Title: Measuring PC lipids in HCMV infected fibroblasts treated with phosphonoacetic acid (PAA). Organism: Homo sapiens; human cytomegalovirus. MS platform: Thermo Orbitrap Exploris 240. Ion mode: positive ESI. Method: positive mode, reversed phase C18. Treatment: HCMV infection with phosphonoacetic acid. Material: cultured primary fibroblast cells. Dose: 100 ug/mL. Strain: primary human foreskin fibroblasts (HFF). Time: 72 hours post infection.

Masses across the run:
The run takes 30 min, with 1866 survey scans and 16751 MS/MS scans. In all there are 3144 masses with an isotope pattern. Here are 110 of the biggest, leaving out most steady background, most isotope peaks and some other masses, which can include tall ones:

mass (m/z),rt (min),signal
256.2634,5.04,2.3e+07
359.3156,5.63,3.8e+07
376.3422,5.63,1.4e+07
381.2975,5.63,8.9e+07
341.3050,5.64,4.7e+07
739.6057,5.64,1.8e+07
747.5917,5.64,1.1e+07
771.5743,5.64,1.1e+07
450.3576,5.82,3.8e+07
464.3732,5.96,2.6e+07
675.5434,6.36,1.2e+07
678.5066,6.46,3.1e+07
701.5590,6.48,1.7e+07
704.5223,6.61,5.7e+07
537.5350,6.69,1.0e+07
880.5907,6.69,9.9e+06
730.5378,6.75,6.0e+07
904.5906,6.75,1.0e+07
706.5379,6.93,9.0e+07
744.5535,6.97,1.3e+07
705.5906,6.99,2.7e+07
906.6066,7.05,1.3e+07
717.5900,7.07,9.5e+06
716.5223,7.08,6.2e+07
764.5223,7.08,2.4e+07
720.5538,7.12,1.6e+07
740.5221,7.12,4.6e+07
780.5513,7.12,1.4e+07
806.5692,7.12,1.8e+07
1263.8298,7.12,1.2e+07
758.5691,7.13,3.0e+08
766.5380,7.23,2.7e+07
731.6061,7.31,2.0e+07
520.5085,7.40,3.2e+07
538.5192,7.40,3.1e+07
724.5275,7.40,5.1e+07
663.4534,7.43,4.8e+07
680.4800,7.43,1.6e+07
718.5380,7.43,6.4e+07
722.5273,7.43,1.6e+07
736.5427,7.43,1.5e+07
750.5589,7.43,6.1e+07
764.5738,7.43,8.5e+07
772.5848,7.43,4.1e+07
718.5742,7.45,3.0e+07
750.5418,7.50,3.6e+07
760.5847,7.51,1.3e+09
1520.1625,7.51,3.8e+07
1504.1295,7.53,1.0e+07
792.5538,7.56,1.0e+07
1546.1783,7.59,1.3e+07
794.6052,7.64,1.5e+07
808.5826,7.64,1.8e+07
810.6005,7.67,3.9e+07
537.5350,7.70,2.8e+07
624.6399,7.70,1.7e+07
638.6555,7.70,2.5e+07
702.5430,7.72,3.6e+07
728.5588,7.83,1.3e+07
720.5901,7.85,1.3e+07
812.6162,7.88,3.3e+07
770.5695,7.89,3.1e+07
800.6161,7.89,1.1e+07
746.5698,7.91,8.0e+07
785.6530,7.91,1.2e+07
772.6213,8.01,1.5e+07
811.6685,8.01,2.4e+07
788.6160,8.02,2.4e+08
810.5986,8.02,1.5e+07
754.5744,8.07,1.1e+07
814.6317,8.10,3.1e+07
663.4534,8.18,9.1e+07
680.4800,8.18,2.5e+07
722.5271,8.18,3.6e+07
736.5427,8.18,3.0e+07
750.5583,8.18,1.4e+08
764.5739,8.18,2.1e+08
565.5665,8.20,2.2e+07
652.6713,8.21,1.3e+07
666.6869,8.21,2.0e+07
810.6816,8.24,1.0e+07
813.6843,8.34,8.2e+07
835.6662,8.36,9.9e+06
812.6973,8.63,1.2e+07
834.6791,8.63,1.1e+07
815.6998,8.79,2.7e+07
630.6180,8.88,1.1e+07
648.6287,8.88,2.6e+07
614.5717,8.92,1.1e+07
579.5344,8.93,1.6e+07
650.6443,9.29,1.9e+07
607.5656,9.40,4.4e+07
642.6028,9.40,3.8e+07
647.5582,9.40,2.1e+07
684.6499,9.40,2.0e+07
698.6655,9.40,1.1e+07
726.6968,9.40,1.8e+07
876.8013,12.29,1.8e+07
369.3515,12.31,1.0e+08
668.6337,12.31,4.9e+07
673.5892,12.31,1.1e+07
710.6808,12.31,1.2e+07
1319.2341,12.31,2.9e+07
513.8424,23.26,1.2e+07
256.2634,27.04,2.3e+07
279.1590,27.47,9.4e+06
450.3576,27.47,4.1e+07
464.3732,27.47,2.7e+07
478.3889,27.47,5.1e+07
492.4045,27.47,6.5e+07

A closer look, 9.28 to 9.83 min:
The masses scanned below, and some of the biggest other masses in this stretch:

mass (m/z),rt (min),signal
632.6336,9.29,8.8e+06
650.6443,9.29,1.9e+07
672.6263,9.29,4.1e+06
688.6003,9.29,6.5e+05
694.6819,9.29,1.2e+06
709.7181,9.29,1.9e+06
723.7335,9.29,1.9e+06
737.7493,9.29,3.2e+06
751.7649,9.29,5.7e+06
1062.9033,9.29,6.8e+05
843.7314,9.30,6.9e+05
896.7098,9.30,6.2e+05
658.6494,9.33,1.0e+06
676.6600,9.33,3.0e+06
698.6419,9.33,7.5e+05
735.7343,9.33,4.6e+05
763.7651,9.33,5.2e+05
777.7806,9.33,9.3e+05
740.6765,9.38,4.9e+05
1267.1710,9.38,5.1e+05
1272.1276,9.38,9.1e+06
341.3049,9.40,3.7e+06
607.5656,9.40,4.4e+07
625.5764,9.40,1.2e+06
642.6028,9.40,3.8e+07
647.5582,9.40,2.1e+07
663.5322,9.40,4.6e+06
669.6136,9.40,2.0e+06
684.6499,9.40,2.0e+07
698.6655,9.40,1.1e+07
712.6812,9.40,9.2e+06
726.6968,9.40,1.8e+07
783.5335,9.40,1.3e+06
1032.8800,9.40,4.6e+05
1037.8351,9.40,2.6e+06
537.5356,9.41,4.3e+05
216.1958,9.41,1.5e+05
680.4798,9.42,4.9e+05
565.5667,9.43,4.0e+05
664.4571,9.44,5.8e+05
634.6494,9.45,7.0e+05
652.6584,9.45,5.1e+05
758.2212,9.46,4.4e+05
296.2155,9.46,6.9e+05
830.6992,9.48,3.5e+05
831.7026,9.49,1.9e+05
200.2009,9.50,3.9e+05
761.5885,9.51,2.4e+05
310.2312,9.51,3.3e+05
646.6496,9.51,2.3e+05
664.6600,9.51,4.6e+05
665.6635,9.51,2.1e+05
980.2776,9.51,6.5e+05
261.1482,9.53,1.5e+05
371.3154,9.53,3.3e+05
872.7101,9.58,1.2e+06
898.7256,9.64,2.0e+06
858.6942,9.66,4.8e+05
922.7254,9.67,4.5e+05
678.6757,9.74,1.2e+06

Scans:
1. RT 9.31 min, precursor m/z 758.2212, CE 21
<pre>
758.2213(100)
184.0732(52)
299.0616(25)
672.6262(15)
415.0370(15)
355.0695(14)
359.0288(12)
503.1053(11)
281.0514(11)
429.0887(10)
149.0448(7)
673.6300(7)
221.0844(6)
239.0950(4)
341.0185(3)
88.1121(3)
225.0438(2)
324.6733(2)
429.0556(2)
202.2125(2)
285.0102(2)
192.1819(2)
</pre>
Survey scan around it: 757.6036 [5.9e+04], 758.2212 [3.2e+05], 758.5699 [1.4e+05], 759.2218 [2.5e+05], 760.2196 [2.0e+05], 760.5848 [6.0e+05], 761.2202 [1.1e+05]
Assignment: No formula scored well. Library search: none.

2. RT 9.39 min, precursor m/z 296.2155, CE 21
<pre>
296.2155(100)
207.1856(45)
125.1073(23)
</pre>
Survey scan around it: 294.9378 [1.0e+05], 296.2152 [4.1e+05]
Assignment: Ranked ion formulas (unconfirmed): C16H30N3S+, score 0.79. If right, neutral C16H29N3S, [M+H]+. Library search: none.

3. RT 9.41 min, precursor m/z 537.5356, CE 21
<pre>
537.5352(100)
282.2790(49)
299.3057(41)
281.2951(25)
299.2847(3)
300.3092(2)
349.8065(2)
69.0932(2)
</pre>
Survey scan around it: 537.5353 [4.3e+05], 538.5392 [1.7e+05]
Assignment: [M+H]+ of C34H68N2O2; probably N-[2-(hexadecanoylamino)ethyl]hexadecanamide, CCCCCCCCCCCCCCCC(=O)NCCNC(=O)CCCCCCCCCCCCCCC or a near isomer. Likely class: Fatty Acyls.

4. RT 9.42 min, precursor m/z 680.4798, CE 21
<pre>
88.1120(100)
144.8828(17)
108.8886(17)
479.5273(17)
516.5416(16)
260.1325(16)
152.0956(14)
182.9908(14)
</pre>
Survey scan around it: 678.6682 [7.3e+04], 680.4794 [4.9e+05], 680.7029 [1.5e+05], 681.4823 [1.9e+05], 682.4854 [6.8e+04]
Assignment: Ion formula probably C42H67NO4P+. A better scan would help confirm this.

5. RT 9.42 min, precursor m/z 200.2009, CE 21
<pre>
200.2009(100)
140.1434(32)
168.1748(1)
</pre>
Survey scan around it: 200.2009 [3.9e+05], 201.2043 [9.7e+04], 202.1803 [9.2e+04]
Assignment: Likely formula C12H25NO ([M+H]+, ion C12H26NO+).

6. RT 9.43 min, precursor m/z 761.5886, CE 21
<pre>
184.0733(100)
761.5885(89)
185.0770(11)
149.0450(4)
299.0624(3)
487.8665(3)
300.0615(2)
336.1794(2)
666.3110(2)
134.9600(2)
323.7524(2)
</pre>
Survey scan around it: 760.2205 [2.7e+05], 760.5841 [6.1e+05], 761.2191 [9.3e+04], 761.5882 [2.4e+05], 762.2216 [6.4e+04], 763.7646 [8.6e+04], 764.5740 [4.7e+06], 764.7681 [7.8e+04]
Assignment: Likely the lipid PC 34:1 (C42H82NO8P, [M+H]+). The selected precursor is its M+1 isotope peak.

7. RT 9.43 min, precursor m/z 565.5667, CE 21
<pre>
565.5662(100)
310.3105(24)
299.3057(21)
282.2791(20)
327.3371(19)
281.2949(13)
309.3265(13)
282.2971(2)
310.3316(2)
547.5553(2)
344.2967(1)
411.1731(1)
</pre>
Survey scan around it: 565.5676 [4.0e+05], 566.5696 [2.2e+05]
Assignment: Composition C36H73N2O2+; not identified further.

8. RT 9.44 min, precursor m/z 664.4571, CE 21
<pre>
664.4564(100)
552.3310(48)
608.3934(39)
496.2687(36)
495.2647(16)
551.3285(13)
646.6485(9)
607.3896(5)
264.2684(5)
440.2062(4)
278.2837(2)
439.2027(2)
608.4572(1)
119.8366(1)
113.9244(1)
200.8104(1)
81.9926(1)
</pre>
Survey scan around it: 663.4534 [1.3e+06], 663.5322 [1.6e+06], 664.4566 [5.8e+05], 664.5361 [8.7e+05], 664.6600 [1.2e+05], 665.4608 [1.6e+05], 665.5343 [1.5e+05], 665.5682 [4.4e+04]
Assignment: Mass differences fit C4H8 to 608.3934. Composition C42H64O4P+; not identified further. The selected precursor is its M+1 isotope peak. The spectrum may be mixed.

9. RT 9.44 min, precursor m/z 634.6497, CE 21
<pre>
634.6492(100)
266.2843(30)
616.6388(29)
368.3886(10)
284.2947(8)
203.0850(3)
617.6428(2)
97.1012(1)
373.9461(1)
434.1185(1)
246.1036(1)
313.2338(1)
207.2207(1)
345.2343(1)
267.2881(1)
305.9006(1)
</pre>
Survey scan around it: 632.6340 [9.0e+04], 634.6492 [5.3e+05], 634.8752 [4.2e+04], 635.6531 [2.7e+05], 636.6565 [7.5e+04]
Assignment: Composition C42H84NO2+; not identified further.

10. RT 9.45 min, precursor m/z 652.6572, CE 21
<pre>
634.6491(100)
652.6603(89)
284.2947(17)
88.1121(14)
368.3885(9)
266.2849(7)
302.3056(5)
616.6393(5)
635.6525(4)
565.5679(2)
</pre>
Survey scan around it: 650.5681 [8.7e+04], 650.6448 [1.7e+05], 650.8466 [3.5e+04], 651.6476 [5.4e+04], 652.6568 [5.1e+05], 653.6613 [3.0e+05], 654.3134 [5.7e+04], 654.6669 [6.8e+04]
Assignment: Likely the lipid Cer 42:0;O2 (C42H85NO3, [M+H]+).

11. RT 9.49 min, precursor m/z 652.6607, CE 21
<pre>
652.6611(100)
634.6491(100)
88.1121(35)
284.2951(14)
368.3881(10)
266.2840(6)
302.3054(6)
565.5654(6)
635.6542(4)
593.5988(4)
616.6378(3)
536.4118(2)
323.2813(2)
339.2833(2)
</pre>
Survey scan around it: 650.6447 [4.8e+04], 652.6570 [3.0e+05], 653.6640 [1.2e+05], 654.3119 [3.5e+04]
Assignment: [M+H]+ of C42H85NO3. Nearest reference: Cer 42:0;O2; the fit is partial.

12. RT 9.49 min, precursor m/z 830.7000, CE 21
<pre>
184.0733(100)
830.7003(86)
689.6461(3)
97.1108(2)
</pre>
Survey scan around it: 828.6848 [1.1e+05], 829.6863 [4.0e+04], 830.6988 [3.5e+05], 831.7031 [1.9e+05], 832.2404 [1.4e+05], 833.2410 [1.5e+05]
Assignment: Lipid: PC O-40:1 (C48H96NO7P, [M+H]+).

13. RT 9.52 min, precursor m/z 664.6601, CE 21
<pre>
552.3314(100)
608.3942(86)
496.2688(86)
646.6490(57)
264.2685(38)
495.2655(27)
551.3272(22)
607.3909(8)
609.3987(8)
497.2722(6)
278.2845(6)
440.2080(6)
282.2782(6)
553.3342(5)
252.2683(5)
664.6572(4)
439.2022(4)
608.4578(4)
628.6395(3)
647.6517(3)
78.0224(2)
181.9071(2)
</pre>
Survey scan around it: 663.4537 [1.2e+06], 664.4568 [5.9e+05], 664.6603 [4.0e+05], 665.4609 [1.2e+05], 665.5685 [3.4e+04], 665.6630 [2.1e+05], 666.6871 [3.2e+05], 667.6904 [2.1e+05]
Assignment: Mass differences fit H2O to 646.6490. Composition C43H86NO3+; not identified further. Much of the strong signal is not assigned to this ion. The spectrum may be mixed.

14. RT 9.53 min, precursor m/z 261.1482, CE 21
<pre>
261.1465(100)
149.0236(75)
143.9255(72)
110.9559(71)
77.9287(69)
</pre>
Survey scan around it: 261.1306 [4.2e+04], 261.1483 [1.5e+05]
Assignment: Ion formula probably C16H21O3+.

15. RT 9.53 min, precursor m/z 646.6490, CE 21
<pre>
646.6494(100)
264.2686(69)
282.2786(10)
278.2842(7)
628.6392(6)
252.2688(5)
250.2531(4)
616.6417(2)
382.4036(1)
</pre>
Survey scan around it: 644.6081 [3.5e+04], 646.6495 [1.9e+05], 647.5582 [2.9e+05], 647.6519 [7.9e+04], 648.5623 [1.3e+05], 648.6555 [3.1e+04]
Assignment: Composition C43H84NO2+; not identified further.

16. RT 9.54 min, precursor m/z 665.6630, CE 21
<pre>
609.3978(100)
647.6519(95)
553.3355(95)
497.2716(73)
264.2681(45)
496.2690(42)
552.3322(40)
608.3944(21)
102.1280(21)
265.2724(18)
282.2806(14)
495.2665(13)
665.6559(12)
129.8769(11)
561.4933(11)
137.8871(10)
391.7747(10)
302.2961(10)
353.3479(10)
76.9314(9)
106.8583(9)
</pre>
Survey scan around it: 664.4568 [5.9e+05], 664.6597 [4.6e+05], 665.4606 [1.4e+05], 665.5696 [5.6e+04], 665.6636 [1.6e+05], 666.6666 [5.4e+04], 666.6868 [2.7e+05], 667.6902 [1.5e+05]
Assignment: Mass differences fit H2O to 647.6519. Composition C43H86NO3+; not identified further. The selected precursor is its M+1 isotope peak. The spectrum may be mixed.

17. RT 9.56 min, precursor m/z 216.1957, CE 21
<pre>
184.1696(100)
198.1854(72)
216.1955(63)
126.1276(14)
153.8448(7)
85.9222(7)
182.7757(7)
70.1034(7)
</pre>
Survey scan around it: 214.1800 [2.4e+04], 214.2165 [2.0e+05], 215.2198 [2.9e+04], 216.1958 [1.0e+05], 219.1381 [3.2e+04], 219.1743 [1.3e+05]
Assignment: Likely formula C12H25NO2 ([M+H]+, ion C12H26NO2+).

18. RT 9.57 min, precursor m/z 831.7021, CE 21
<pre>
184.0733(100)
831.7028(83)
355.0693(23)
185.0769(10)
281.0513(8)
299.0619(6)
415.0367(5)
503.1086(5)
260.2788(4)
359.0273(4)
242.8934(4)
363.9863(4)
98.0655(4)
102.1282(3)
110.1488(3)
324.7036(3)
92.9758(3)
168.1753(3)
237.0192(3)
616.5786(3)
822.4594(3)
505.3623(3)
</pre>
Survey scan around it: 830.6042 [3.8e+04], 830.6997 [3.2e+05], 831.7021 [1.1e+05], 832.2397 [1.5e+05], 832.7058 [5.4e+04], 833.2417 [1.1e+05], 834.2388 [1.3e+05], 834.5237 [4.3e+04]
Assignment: Likely the lipid PC O-40:1 (C48H96NO7P, [M+H]+). The selected precursor is its M+1 isotope peak. The spectrum may be mixed.

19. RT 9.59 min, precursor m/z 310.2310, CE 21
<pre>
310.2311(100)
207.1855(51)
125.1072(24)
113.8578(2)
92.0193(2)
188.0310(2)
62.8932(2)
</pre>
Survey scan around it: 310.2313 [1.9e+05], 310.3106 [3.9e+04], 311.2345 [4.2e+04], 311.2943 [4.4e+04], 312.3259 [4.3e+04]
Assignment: [M+H]+ of C17H31N3S; best candidate, uncertain: N,N'-dicyclohexylthiomorpholine-4-carboximidamide, C1CCC(N=C(NC2CCCCC2)N2CCSCC2)CC1. A better scan would help confirm this.
Possible structures for C17H31N3S [M+H]+ (probability): N,N'-dicyclohexylthiomorpholine-4-carboximidamide, C1CCC(N=C(NC2CCCCC2)N2CCSCC2)CC1, p=0.52; not listed, p=0.48

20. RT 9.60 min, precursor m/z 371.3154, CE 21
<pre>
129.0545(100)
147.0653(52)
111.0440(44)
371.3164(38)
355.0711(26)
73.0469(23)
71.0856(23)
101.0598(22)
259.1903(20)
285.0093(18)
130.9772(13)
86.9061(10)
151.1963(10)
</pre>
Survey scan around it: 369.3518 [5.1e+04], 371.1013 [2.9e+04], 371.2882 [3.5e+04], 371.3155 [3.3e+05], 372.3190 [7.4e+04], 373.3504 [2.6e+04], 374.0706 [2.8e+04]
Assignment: Formula C22H42O4, ion [M+H]+. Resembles Di(2-ethylhexyl) adipate (C(CCC(=O)OCC(CC)CCCC)CC(=O)OCC(CC)CCCC) but not peak for peak; possibly an isomer.

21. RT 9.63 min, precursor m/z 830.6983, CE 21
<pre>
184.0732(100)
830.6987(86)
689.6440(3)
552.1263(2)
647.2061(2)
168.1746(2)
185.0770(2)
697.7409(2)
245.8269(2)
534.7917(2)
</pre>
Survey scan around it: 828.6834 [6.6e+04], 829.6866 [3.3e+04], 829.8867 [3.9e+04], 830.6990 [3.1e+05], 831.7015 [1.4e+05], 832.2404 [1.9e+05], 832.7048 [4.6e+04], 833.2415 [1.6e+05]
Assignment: Level 3: PC O-40:1 | C48H96NO7P | [M+H]+.

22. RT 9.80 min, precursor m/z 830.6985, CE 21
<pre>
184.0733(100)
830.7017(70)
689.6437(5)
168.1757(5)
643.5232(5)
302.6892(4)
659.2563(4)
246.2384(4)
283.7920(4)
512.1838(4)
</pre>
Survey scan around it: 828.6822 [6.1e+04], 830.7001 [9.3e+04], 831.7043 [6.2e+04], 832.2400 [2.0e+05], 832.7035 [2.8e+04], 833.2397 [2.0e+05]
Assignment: Lipid: PC O-40:1 (C48H96NO7P, [M+H]+).

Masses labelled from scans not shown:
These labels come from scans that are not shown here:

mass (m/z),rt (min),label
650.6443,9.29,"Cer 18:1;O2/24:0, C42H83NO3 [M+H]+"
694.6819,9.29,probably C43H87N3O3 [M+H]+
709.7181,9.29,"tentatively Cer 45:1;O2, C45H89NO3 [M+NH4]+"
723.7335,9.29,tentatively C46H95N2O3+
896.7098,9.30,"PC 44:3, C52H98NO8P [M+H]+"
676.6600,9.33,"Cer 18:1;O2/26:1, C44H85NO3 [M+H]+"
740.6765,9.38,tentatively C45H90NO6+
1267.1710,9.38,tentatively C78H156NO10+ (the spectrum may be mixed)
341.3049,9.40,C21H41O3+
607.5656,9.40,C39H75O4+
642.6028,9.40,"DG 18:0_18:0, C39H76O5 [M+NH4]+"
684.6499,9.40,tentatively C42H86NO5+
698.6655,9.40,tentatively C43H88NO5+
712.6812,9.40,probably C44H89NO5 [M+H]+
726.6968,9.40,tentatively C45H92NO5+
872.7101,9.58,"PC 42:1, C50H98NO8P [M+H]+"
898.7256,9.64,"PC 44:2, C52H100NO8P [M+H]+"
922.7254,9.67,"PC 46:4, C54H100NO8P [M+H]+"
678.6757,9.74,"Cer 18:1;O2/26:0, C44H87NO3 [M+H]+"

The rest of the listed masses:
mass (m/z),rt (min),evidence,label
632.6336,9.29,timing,probably [M+H-H2O]+ of the molecule that gives 650.6443 (Cer 18:1;O2/24:0)
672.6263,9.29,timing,probably [M+Na]+ of the molecule that gives 650.6443 (Cer 18:1;O2/24:0)
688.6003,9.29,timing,probably [M+K]+ of the molecule that gives 650.6443 (Cer 18:1;O2/24:0)
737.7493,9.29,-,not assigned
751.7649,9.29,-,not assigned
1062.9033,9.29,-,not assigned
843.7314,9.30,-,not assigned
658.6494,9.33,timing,probably [M+H-H2O]+ of the molecule that gives 676.6600 (Cer 18:1;O2/26:1)
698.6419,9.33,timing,probably [M+Na]+ of the molecule that gives 676.6600 (Cer 18:1;O2/26:1)
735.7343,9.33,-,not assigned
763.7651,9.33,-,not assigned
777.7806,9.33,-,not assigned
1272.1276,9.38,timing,probably [2M+Na]+ of the molecule that gives 642.6028 (DG 18:0_18:0)
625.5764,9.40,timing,probably [M+H]+ of the molecule that gives 642.6028 (DG 18:0_18:0)
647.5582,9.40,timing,probably [M+Na]+ of the molecule that gives 642.6028 (DG 18:0_18:0)
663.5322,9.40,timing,probably [M+K]+ of the molecule that gives 642.6028 (DG 18:0_18:0)
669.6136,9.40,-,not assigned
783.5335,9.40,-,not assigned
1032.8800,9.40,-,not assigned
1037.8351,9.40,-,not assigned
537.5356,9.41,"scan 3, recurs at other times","likely N-[2-(hexadecanoylamino)ethyl]hexadecanamide or an isomer, C34H68N2O2 [M+H]+, usually a lab contaminant (perhaps background, or a peak's tail)"
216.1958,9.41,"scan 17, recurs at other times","probably C12H25NO2 [M+H]+ (perhaps background, or a peak's tail)"
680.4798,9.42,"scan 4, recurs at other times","tentatively C42H67NO4P+ (perhaps background, or a peak's tail)"
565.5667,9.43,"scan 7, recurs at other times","C36H73N2O2+ (perhaps background, or a peak's tail)"
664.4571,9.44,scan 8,perhaps an isotope peak of C42H64O4P+
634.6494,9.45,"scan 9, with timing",probably [M+H-H2O]+ of the molecule that gives 652.6584 (likely Cer 42:0;O2)
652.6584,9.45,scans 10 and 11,"likely Cer 42:0;O2, C42H85NO3 [M+H]+"
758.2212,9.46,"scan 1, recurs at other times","not assigned (perhaps background, or a peak's tail)"
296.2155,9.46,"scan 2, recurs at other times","not assigned (perhaps background, or a peak's tail)"
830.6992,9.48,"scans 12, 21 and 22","PC O-40:1, C48H96NO7P [M+H]+"
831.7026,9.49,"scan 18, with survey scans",probably an isotope peak of 830.6992
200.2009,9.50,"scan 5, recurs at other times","probably C12H25NO [M+H]+ (perhaps background, or a peak's tail)"
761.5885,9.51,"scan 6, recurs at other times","perhaps an isotope peak of C42H83NO8P+ (perhaps background, or a peak's tail)"
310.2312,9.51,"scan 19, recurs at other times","tentatively N,N'-dicyclohexylthiomorpholine-4-carboximidamide, C17H31N3S [M+H]+ (perhaps background, or a peak's tail)"
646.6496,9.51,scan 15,C43H84NO2+
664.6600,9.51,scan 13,probably C43H86NO3+ (the spectrum may be mixed)
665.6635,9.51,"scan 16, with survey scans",probably an isotope peak of 664.6600
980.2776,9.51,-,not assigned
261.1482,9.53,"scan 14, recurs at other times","tentatively C16H21O3+ (perhaps background, or a peak's tail)"
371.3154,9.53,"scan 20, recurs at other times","tentatively Di(2-ethylhexyl) adipate or an isomer, C22H42O4 [M+H]+, usually a lab contaminant (perhaps background, or a peak's tail)"
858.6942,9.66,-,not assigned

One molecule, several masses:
- At 9.29 min, 4 masses probably come from one molecule, Cer 18:1;O2/24:0 (C42H83NO3): 650.6443 [M+H]+, 672.6263 [M+Na]+, 688.6003 [M+K]+ and 632.6336 [M+H-H2O]+.
- At 9.33 min, 3 masses probably come from one molecule, Cer 18:1;O2/26:1 (C44H85NO3): 676.6600 [M+H]+, 698.6419 [M+Na]+ and 658.6494 [M+H-H2O]+.
- At 9.40 min, 5 masses probably come from one molecule, DG 18:0_18:0 (C39H76O5): 642.6028 [M+NH4]+, 625.5764 [M+H]+, 647.5582 [M+Na]+, 663.5322 [M+K]+ and 1272.1276 [2M+Na]+.
- At 9.45 min, 2 masses probably come from one molecule, likely Cer 42:0;O2 (C42H85NO3): 652.6584 [M+H]+ and 634.6494 [M+H-H2O]+.